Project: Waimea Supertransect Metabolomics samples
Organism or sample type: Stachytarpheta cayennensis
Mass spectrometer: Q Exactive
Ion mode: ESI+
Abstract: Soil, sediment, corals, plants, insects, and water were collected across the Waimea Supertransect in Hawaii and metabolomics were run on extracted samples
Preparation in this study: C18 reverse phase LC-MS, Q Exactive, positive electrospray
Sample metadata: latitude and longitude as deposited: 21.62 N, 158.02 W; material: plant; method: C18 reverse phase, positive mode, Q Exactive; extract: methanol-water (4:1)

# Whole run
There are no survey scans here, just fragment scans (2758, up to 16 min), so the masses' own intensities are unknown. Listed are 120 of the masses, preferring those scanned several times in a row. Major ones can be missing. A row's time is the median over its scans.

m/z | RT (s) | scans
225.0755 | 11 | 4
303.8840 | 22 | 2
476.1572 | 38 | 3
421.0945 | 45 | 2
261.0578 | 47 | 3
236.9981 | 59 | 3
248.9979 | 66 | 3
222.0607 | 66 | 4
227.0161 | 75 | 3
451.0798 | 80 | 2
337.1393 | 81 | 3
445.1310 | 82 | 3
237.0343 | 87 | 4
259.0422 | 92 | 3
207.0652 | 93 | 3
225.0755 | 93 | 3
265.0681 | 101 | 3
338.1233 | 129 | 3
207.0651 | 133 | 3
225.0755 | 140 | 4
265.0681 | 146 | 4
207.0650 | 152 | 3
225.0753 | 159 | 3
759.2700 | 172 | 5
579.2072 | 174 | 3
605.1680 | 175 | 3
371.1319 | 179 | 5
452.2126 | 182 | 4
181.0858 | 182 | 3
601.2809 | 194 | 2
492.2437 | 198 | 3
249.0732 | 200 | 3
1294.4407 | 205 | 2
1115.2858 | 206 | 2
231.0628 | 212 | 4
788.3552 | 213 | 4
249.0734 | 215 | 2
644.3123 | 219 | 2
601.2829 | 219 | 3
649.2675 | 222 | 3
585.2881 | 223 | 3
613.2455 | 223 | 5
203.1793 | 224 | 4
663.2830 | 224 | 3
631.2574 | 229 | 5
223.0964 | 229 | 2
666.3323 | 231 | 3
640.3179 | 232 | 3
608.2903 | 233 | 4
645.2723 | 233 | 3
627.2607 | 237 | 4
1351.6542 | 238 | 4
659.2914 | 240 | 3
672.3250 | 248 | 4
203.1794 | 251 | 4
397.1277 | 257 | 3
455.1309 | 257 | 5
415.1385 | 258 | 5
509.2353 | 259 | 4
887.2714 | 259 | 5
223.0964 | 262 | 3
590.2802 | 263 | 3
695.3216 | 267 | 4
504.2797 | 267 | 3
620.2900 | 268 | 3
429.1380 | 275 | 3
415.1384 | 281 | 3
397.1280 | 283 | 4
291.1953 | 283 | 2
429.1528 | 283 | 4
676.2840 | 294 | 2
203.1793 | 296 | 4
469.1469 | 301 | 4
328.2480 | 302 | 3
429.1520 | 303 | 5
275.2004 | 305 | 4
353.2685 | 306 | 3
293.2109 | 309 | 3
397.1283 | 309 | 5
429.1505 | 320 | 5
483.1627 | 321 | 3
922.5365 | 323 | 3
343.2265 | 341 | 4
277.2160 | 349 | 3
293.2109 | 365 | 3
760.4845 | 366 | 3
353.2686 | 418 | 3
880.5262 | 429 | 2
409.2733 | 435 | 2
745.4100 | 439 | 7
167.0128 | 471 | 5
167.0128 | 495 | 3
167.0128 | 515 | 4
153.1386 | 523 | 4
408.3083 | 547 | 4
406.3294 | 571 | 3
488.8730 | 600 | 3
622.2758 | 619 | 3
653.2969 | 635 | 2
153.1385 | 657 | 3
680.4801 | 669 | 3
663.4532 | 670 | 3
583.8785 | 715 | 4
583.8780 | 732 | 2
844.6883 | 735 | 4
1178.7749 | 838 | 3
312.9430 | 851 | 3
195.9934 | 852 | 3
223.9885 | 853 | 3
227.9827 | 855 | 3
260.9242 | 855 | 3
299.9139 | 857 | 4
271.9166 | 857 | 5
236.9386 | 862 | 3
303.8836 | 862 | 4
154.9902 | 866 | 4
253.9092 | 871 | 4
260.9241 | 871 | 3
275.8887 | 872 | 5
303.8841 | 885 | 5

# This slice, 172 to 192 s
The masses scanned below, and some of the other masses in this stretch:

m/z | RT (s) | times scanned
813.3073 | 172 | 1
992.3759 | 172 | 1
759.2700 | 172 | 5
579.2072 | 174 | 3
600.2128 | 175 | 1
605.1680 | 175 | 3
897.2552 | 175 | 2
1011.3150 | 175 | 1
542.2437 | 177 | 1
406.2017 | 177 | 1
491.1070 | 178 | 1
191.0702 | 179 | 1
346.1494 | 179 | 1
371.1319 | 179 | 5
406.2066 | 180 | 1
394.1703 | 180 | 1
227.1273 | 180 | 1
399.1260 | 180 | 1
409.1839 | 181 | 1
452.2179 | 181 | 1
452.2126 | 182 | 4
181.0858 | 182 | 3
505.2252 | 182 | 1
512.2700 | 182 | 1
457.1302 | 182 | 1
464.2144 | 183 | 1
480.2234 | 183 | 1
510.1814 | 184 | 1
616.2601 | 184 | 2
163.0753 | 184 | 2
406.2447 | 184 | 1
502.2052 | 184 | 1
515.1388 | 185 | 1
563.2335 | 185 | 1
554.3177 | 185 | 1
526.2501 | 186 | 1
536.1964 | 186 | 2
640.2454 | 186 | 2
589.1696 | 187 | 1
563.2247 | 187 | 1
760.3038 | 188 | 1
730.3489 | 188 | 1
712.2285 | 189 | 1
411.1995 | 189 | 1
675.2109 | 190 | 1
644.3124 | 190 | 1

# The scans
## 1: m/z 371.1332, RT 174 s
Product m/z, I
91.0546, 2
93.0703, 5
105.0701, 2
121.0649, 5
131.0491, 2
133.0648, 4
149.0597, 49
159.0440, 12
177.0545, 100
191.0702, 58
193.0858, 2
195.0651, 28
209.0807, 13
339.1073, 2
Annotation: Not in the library, but it fragments like Dehydrologanin (COC(=O)C1=COC(OC2OC(CO)C(O)C(O)C2O)C2C(C)C(=O)CC12) offset by -18.0106 = -H2O. Ion formula C17H23O9+. The link is tentative.
Peaks: 91.0546: C7H7+ | 121.0649: C8H9O+ | 131.0491: C9H7O+ | 133.0648: C9H9O+ | 149.0597: C9H9O2+ | 159.0440: C10H7O2+ | 177.0545: C10H9O3+ | 191.0702: C11H11O3+ | 195.0651: C10H11O4+ | 209.0807: C11H13O4+ | 339.1073: C16H19O8+

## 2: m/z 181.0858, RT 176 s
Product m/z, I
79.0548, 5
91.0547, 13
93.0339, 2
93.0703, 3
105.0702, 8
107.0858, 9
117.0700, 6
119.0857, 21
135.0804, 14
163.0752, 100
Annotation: Likely formula C10H12O3 ([M+H]+, ion C10H13O3+). (p = 0.87).
Peaks: 79.0548: C6H7+ | 91.0547: C7H7+ | 105.0702: C8H9+ | 107.0858: C8H11+ | 117.0700: C9H9+ | 119.0857: C9H11+ | 135.0804: C9H11O+ | 163.0752: C10H11O2+

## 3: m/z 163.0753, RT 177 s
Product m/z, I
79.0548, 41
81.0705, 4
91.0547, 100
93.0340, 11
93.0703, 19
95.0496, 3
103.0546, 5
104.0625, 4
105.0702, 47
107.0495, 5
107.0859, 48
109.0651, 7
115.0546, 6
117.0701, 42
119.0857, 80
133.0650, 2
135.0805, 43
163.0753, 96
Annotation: Elutes with scan 2, and together they fit one molecule, C10H12O3, as [M+H]+ there and [M+H-H2O]+ here. That would make the ion C10H11O2+.
Peaks: 79.0548: C6H7+ | 91.0547: C7H7+ | 93.0340: C6H5O+ | 93.0703: C7H9+ | 103.0546: C8H7+ | 105.0702: C8H9+ | 107.0495: C7H7O+ | 107.0859: C8H11+ | 109.0651: C7H9O+ | 115.0546: C9H7+ | 117.0701: C9H9+ | 119.0857: C9H11+ | 135.0805: C9H11O+ | 163.0753: C10H11O2+ (precursor)

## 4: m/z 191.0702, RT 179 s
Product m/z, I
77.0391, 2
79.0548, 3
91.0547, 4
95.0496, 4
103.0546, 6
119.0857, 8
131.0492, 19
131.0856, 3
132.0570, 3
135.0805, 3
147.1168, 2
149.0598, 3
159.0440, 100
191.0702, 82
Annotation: The ion is C11H11O3+. (p = 1.00).
Peaks: 95.0496: C6H7O+ | 103.0546: C8H7+ | 119.0857: C9H11+ | 131.0492: C9H7O+ | 159.0440: C10H7O2+ | 191.0702: C11H11O3+ (precursor)

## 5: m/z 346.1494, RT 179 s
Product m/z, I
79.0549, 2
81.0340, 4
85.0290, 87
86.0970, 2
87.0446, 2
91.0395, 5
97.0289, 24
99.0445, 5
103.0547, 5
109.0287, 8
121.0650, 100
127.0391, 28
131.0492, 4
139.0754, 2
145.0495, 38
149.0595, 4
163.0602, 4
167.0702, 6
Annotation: Likely formula C15H20O8 ([M+NH4]+, ion C15H24NO8+). (p = 1.00).
Ranked candidates for C15H20O8 [M+NH4]+: 3-phenyllactyl-glucose, O=C(OC1OC(CO)C(O)C(O)C1O)C(O)Cc1ccccc1 14% | O=C(O)C(Cc1ccccc1)OC1OC(CO)C(O)C(O)C1O (in silico) 6% | O=C(O)C(COC1OC(CO)C(O)C(O)C1O)c1ccccc1 3% | something else 77%
Peaks: 85.0290: C4H5O2+ | 91.0395: C3H7O3+ | 97.0289: C5H5O2+ | 99.0445: C5H7O2+ | 103.0547: C8H7+ | 109.0287: C6H5O2+ | 121.0650: C8H9O+ | 127.0391: C6H7O3+ | 145.0495: C6H9O4+ | 167.0702: C9H11O3+

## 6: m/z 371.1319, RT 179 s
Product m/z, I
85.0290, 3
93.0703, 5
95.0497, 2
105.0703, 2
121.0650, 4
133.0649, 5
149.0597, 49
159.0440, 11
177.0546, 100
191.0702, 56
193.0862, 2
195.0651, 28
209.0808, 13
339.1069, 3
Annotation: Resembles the [M+H]+ spectrum of Dehydrologanin (COC(=O)C1=COC(OC2OC(CO)C(O)C(O)C2O)C2C(C)C(=O)CC12, m/z 389.1442); the precursor differs by -H2O. That gives C17H23O9+. Treat the relationship as a lead only.
Peaks: 121.0650: C8H9O+ | 133.0649: C9H9O+ | 149.0597: C9H9O2+ | 159.0440: C10H7O2+ | 177.0546: C10H9O3+ | 191.0702: C11H11O3+ | 195.0651: C10H11O4+ | 209.0808: C11H13O4+ | 339.1069: C16H19O8+

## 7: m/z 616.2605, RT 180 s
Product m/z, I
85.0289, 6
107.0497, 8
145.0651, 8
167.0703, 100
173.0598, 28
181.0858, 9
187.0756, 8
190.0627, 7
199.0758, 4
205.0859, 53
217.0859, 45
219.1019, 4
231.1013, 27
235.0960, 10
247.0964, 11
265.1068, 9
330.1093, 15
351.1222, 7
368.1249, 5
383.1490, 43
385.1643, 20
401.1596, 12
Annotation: Likely formula C28H38O14 ([M+NH4]+, ion C28H42NO14+). (p = 0.99).
Peaks: 85.0289: C4H5O2+ | 107.0497: C7H7O+ | 145.0651: C10H9O+ | 167.0703: C9H11O3+ | 173.0598: C11H9O2+ | 181.0858: C10H13O3+ | 187.0756: C12H11O2+ | 199.0758: C13H11O2+ | 205.0859: C12H13O3+ | 217.0859: C13H13O3+ | 219.1019: C13H15O3+ | 231.1013: C14H15O3+ | 235.0960: C13H15O4+ | 247.0964: C14H15O4+ | 265.1068: C14H17O5+ | 330.1093: C18H18O6+•

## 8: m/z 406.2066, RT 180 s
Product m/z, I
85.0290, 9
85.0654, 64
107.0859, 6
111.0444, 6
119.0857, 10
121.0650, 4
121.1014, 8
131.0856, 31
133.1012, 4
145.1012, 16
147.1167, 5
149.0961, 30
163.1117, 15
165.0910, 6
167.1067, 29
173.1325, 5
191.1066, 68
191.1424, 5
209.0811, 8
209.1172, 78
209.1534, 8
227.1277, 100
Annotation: Level 3: C18H28O9 | [M+NH4]+ | 12:4+3O fatty acyl hexoside or isomer | O=C(O)CC1CCC(=O)C1CC=CCCOC1OC(CO)C(O)C(O)C1O.
Peaks: 85.0290: C4H5O2+ | 85.0654: C5H9O+ | 107.0859: C8H11+ | 111.0444: C6H7O2+ | 119.0857: C9H11+ | 121.0650: C8H9O+ | 121.1014: C9H13+ | 131.0856: C10H11+ | 145.1012: C11H13+ | 149.0961: C10H13O+ | 163.1117: C11H15O+ | 165.0910: C10H13O2+ | 167.1067: C10H15O2+ | 191.1066: C12H15O2+ | 209.1172: C12H17O3+ | 227.1277: C12H19O4+

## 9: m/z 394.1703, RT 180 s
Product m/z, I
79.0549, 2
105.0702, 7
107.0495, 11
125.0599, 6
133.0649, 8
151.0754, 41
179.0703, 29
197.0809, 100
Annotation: Level 4: C16H24O10 | [M+NH4]+.
Peaks: 105.0702: C8H9+ | 107.0495: C7H7O+ | 125.0599: C7H9O2+ | 133.0649: C9H9O+ | 151.0754: C9H11O2+ | 179.0703: C10H11O3+ | 197.0809: C10H13O4+

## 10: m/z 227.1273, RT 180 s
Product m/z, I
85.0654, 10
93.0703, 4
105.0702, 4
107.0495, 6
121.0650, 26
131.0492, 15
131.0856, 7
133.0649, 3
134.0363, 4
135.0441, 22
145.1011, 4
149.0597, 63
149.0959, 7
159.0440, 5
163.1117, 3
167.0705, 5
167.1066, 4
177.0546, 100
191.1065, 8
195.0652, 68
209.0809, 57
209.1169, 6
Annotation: Likely formula C12H18O4 ([M+H]+, ion C12H19O4+). Some main peaks are unassigned, so the spectrum may be mixed.

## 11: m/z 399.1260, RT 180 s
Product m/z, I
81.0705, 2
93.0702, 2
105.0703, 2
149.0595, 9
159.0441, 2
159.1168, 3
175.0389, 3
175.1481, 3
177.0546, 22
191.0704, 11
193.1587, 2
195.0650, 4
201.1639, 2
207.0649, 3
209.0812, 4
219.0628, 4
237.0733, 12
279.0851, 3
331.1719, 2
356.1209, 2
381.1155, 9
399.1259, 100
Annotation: Comes out with scan 9, and the two masses fit one molecule, C16H24O10, as [M+NH4]+ there and [M+Na]+ here. So this ion is probably C16H24NaO10+.
Ranked candidates for C16H24O10 [M+Na]+: loganic acid, CC1C(O)CC2C(C(=O)O)=COC(OC3OC(CO)C(O)C(O)C3O)C21 26% | something else 74%
Peaks: 81.0705: C6H9+ | 93.0702: C7H9+ | 105.0703: C8H9+ | 149.0595: C9H9O2+ | 159.0441: C10H7O2+ | 159.1168: C12H15+ | 175.0389: C10H7O3+ | 175.1481: C13H19+ | 177.0546: C10H9O3+ | 191.0704: C11H11O3+ | 193.1587: C13H21O+ | 195.0650: C10H11O4+ | 207.0649: C11H11O4+ | 209.0812: C11H13O4+ | 219.0628: C10H12NaO4+ | 237.0733: C10H14NaO5+ | 279.0851: C12H16NaO6+ | 381.1155: C16H22NaO9+ | 399.1259: C16H24NaO10+ (precursor)

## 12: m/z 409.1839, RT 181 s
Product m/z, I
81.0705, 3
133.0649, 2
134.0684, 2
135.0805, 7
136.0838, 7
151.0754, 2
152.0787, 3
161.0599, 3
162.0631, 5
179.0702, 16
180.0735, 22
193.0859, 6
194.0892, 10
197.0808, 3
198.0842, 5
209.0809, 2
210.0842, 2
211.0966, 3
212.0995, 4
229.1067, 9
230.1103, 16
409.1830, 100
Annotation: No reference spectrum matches. No formula scored well. Small ions: 135.0805 C9H11O+, 81.0705 C6H9+.

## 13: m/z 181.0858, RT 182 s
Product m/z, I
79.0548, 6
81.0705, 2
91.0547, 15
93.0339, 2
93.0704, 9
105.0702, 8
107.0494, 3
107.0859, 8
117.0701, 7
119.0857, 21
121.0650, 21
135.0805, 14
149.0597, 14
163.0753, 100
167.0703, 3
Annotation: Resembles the [M+H]+ spectrum of Loliolide (CC1(C)CC(O)CC2(C)OC(=O)C=C12, m/z 197.1172); the precursor differs by -CH4. Likely C10H12O3, observed as [M+H]+. The link is tentative.
Peaks: 79.0548: C6H7+ | 81.0705: C6H9+ | 91.0547: C7H7+ | 93.0339: C6H5O+ | 93.0704: C7H9+ | 105.0702: C8H9+ | 107.0494: C7H7O+ | 107.0859: C8H11+ | 117.0701: C9H9+ | 119.0857: C9H11+ | 121.0650: C8H9O+ | 135.0805: C9H11O+ | 163.0753: C10H11O2+

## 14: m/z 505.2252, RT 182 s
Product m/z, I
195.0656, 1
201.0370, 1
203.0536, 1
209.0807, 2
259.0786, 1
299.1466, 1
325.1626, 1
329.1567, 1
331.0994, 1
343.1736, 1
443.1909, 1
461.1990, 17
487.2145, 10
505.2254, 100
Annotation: Ion formula probably C21H38NaO12+. (p = 0.51).
Peaks: 209.0807: C11H13O4+ | 259.0786: C9H16NaO7+ | 299.1466: C13H24NaO6+ | 329.1567: C14H26NaO7+ | 343.1736: C15H28NaO7+ | 461.1990: C19H34NaO11+ | 487.2145: C21H36NaO11+ | 505.2254: C21H38NaO12+ (precursor)

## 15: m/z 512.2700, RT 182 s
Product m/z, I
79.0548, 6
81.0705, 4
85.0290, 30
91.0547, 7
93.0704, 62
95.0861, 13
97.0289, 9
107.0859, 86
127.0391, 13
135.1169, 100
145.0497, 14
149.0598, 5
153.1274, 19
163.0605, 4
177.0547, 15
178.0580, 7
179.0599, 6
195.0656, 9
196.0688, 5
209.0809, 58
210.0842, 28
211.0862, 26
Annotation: Likely formula C22H38O12 ([M+NH4]+, ion C22H42NO12+). (p = 0.95).
Peaks: 79.0548: C6H7+ | 81.0705: C6H9+ | 85.0290: C4H5O2+ | 91.0547: C7H7+ | 93.0704: C7H9+ | 95.0861: C7H11+ | 97.0289: C5H5O2+ | 107.0859: C8H11+ | 127.0391: C6H7O3+ | 135.1169: C10H15+ | 145.0497: C6H9O4+ | 149.0598: C9H9O2+ | 153.1274: C10H17O+ | 163.0605: C6H11O5+ | 177.0547: C10H9O3+ | 195.0656: C10H11O4+ | 209.0809: C11H13O4+

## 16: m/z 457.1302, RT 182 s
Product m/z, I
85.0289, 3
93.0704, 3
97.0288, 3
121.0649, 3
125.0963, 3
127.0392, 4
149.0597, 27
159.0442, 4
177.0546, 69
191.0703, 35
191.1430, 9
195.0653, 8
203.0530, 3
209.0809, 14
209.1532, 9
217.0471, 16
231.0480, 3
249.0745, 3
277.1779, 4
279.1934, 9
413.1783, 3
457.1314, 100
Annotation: Likely formula C18H26O12 ([M+Na]+, ion C18H26NaO12+). (p = 0.99).
Peaks: 85.0289: C4H5O2+ | 93.0704: C7H9+ | 97.0288: C5H5O2+ | 127.0392: C6H7O3+ | 149.0597: C9H9O2+ | 159.0442: C10H7O2+ | 177.0546: C10H9O3+ | 191.0703: C11H11O3+ | 191.1430: C13H19O+ | 195.0653: C10H11O4+ | 203.0530: C6H12NaO6+ | 209.0809: C11H13O4+ | 209.1532: C13H21O2+ | 217.0471: C10H10NaO4+ | 249.0745: C11H14NaO5+ | 457.1314: C18H26NaO12+ (precursor)

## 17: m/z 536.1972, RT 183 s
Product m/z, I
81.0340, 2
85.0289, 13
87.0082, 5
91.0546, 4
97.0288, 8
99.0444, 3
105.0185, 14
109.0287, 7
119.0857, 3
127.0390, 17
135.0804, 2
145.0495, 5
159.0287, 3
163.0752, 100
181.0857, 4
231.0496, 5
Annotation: Likely formula C22H30O14 ([M+NH4]+, ion C22H34NO14+). (p = 0.99).
Peaks: 85.0289: C4H5O2+ | 87.0082: C3H3O3+ | 97.0288: C5H5O2+ | 105.0185: C3H5O4+ | 109.0287: C6H5O2+ | 127.0390: C6H7O3+ | 145.0495: C6H9O4+ | 163.0752: C10H11O2+ | 231.0496: C9H11O7+

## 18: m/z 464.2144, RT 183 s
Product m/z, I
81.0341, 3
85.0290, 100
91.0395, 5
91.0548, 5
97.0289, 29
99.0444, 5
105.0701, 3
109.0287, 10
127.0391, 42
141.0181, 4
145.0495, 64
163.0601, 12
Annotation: Likely formula C20H30O11 ([M+NH4]+, ion C20H34NO11+). (p = 1.00). Class: Organooxygen compounds.
Ranked candidates for C20H30O11 [M+NH4]+: OCC1OC(OCC2OC(OCCc3ccccc3)C(O)C(O)C2O)C(O)C(O)C1O 13% | Phenethyl sophoroside, OCC1OC(OC2C(OCCc3ccccc3)OC(CO)C(O)C2O)C(O)C(O)C1O 7% | something else 80%
Peaks: 85.0290: C4H5O2+ | 91.0395: C3H7O3+ | 91.0548: C7H7+ | 97.0289: C5H5O2+ | 99.0444: C5H7O2+ | 109.0287: C6H5O2+ | 127.0391: C6H7O3+ | 145.0495: C6H9O4+ | 163.0601: C6H11O5+

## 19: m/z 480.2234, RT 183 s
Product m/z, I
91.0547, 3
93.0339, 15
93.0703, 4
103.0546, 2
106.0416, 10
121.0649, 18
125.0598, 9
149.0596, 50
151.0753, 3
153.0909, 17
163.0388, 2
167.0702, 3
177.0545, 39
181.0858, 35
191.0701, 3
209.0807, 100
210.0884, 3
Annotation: Likely formula C24H30O9 ([M+NH4]+, ion C24H34NO9+). (p = 0.97).
Peaks: 93.0339: C6H5O+ | 106.0416: C7H6O+• | 121.0649: C8H9O+ | 125.0598: C7H9O2+ | 149.0596: C9H9O2+ | 153.0909: C9H13O2+ | 177.0545: C10H9O3+ | 181.0858: C10H13O3+ | 209.0807: C11H13O4+

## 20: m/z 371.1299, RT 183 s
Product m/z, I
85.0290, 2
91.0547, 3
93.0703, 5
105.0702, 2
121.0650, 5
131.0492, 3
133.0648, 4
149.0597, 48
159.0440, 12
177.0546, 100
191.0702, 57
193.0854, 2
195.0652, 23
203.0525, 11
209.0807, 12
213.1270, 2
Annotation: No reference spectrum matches. Ranked ion formulas (unconfirmed): C15H24N4O3PS+, score 0.12; C15H24NaO9+, score 0.09.

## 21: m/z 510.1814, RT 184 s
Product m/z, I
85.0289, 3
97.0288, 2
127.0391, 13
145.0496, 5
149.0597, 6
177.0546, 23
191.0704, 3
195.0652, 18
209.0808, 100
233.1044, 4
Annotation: The ion is C20H32NO14+. (p = 1.00).
Peaks: 127.0391: C6H7O3+ | 145.0496: C6H9O4+ | 149.0597: C9H9O2+ | 177.0546: C10H9O3+ | 195.0652: C10H11O4+ | 209.0808: C11H13O4+

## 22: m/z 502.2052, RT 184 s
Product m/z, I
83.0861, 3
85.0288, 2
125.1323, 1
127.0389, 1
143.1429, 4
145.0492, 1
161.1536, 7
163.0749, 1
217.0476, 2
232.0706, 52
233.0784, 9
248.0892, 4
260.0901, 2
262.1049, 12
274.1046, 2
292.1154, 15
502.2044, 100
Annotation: Likely formula C24H33NO9 ([M+Na]+, ion C24H33NNaO9+). (p = 0.75).
Ranked candidates for C24H33NO9 [M+Na]+: COc1cc(C(NCCO)C(CO)Oc2c(OC)cc(C=CCO)cc2OC)cc(OC)c1O (in silico) 16% | something else 84%
Peaks: 83.0861: C6H11+ | 143.1429: C9H19O+ | 161.1536: C9H21O2+ | 217.0476: C10H10NaO4+ | 232.0706: C11H13NaO4+• | 233.0784: C11H14NaO4+ | 248.0892: C11H15NNaO4+ | 262.1049: C12H17NNaO4+ | 292.1154: C13H19NNaO5+ | 502.2044: C24H33NNaO9+ (precursor)

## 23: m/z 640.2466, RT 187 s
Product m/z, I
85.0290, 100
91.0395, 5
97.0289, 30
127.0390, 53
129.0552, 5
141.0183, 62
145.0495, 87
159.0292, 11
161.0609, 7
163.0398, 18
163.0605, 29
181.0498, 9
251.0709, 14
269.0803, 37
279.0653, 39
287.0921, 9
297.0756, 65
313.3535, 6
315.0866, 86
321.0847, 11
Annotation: Likely formula C26H38O17 ([M+NH4]+, ion C26H42NO17+). (p = 0.93).
Peaks: 85.0290: C4H5O2+ | 91.0395: C3H7O3+ | 97.0289: C5H5O2+ | 127.0390: C6H7O3+ | 129.0552: C6H9O3+ | 141.0183: C6H5O4+ | 145.0495: C6H9O4+ | 159.0292: C6H7O5+ | 161.0609: C10H9O2+ | 163.0398: C9H7O3+ | 163.0605: C6H11O5+ | 181.0498: C9H9O4+ | 251.0709: C16H11O3+ | 269.0803: C16H13O4+ | 279.0653: C17H11O4+ | 287.0921: C16H15O5+ | 297.0756: C17H13O5+ | 315.0866: C17H15O6+ | 321.0847: C15H15NO7+•

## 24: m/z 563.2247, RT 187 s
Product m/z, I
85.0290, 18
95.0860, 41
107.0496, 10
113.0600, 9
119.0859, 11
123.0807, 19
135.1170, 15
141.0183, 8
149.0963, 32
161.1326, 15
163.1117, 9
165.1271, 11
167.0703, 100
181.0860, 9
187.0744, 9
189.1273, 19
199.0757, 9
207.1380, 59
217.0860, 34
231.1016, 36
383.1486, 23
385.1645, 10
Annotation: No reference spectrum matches. Ranked ion formulas (unconfirmed): C30H36NaO9+, score 0.38. Small ions: 163.1117 C11H15O+, 161.1326 C12H17+, 149.0963 C10H13O+, 135.1170 C10H15+, 123.0807 C8H11O+, 119.0859 C9H11+, 113.0600 C6H9O2+, 107.0496 C7H7O+, 95.0860 C7H11+, 85.0290 C4H5O2+.

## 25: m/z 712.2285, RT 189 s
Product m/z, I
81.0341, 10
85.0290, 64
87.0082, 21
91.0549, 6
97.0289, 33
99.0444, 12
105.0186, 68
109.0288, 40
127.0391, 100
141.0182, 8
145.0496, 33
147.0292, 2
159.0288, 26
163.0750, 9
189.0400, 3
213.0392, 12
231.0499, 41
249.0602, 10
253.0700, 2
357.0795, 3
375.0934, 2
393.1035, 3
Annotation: Likely formula C28H38O20 ([M+NH4]+, ion C28H42NO20+). (p = 0.88).
Peaks: 81.0341: C5H5O+ | 85.0290: C4H5O2+ | 87.0082: C3H3O3+ | 91.0549: C7H7+ | 97.0289: C5H5O2+ | 99.0444: C5H7O2+ | 105.0186: C3H5O4+ | 109.0288: C6H5O2+ | 127.0391: C6H7O3+ | 141.0182: C6H5O4+ | 145.0496: C6H9O4+ | 159.0288: C6H7O5+ | 163.0750: C10H11O2+ | 213.0392: C9H9O6+ | 231.0499: C9H11O7+ | 249.0602: C9H13O8+

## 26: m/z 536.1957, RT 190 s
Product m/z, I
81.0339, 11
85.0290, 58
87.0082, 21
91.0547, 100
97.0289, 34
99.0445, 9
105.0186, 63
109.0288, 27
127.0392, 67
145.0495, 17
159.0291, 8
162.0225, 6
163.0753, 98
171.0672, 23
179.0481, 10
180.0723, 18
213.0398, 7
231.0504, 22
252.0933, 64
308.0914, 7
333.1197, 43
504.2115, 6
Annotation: The ion is C22H34NO14+. (p = 1.00).
Peaks: 81.0339: C5H5O+ | 85.0290: C4H5O2+ | 87.0082: C3H3O3+ | 91.0547: C7H7+ | 97.0289: C5H5O2+ | 99.0445: C5H7O2+ | 105.0186: C3H5O4+ | 109.0288: C6H5O2+ | 127.0392: C6H7O3+ | 145.0495: C6H9O4+ | 159.0291: C6H7O5+ | 163.0753: C10H11O2+ | 171.0672: C11H9NO+• | 213.0398: C9H9O6+ | 231.0504: C9H11O7+ | 252.0933: C20H12+• | 333.1197: C14H21O9+

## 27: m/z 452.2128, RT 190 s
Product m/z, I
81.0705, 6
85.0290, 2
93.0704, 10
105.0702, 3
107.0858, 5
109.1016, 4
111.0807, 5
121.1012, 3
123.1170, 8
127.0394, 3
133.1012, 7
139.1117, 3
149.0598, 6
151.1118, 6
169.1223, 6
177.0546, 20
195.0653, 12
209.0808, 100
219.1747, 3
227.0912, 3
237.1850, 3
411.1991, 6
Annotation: Likely formula C19H30O11 ([M+NH4]+, ion C19H34NO11+). (p = 0.87). Class: Prenol lipids.
Ranked candidates for C19H30O11 [M+NH4]+: 7-O-Ethylmorroniside, CCOC1CC2C(C(=O)OC)=COC(OC3OC(CO)C(O)C(O)C3O)C2C(C)O1 36% | Secologanin dimethyl acetal, C=CC1C(OC2OC(CO)C(O)C(O)C2O)OC=C(C(=O)OC)C1CC(OC)OC 4% | CCOC1CC(C)(O)C2C(OC3OC(CO)C(O)C(O)C3O)OC=C(C(=O)OC)C12 (in silico) 4% | CCOC1(C)CC(O)C2C(C(=O)OC)=COC(OC3OC(CO)C(O)C(O)C3O)C21 (in silico) 3% | something else 53%
Peaks: 81.0705: C6H9+ | 93.0704: C7H9+ | 107.0858: C8H11+ | 111.0807: C7H11O+ | 123.1170: C9H15+ | 133.1012: C10H13+ | 149.0598: C9H9O2+ | 151.1118: C10H15O+ | 169.1223: C10H17O2+ | 177.0546: C10H9O3+ | 195.0653: C10H11O4+ | 209.0808: C11H13O4+

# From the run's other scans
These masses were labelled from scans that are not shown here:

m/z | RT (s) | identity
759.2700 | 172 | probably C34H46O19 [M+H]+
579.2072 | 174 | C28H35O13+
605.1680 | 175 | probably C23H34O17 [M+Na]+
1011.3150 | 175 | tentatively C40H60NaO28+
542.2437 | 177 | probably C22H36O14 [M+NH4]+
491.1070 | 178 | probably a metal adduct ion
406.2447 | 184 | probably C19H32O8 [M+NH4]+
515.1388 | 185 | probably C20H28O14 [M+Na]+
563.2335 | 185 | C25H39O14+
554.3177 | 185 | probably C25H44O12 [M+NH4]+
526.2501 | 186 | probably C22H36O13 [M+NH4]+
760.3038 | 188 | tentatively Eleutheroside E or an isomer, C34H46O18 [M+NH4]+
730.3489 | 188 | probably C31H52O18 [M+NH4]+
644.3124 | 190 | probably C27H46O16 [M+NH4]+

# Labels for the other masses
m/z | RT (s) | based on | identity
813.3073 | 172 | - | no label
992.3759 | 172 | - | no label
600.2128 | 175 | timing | probably [M+NH4]+ of the molecule that gives 605.1680 (C23H34O17)
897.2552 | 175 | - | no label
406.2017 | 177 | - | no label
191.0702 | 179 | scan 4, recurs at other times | C11H11O3+ (perhaps background, or a peak's tail)
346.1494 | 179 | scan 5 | probably C15H20O8 [M+NH4]+
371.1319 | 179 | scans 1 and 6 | C17H23O9+
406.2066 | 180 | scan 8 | tentatively 12:4+3O fatty acyl hexoside or an isomer, C18H28O9 [M+NH4]+
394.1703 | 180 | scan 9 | probably C16H24O10 [M+NH4]+
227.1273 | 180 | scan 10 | probably C12H18O4 [M+H]+ (the spectrum may be mixed)
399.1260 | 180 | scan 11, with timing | probably [M+Na]+ of the molecule that gives 394.1703 (C16H24O10)
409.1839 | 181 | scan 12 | no label
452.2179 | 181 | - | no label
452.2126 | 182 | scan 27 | probably C19H30O11 [M+NH4]+
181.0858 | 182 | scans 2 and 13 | probably C10H12O3 [M+H]+
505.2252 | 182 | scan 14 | tentatively C21H38NaO12+
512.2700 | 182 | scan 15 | probably C22H38O12 [M+NH4]+
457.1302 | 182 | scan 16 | probably C18H26O12 [M+Na]+
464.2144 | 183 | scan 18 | probably C20H30O11 [M+NH4]+
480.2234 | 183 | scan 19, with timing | probably [M+H]+ of the molecule that gives 502.2052 (C24H33NO9)
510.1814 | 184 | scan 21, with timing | probably [M+NH4]+ of the molecule that gives 515.1388 (C20H28O14)
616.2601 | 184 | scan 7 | probably C28H38O14 [M+NH4]+
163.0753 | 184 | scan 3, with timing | probably [M+H-H2O]+ of the molecule that gives 181.0858 (C10H12O3)
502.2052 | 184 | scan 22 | probably C24H33NO9 [M+Na]+
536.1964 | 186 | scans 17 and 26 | probably C22H30O14 [M+NH4]+
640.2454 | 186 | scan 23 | probably C26H38O17 [M+NH4]+
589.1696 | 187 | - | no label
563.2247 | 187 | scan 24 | no label
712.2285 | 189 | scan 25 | probably C28H38O20 [M+NH4]+
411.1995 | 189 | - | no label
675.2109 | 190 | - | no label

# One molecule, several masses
- At 175 s, 2 masses probably come from one molecule, C23H34O17: 605.1680 [M+Na]+ and 600.2128 [M+NH4]+.
- At 180 s, 2 masses probably come from one molecule, C16H24O10: 394.1703 [M+NH4]+ and 399.1260 [M+Na]+.
- At 182 s, 2 masses probably come from one molecule, C10H12O3: 181.0858 [M+H]+ and 163.0753 [M+H-H2O]+.
- At 184 s, 2 masses probably come from one molecule, C24H33NO9: 502.2052 [M+Na]+ and 480.2234 [M+H]+.
- At 185 s, 2 masses probably come from one molecule, C20H28O14: 515.1388 [M+Na]+ and 510.1814 [M+NH4]+.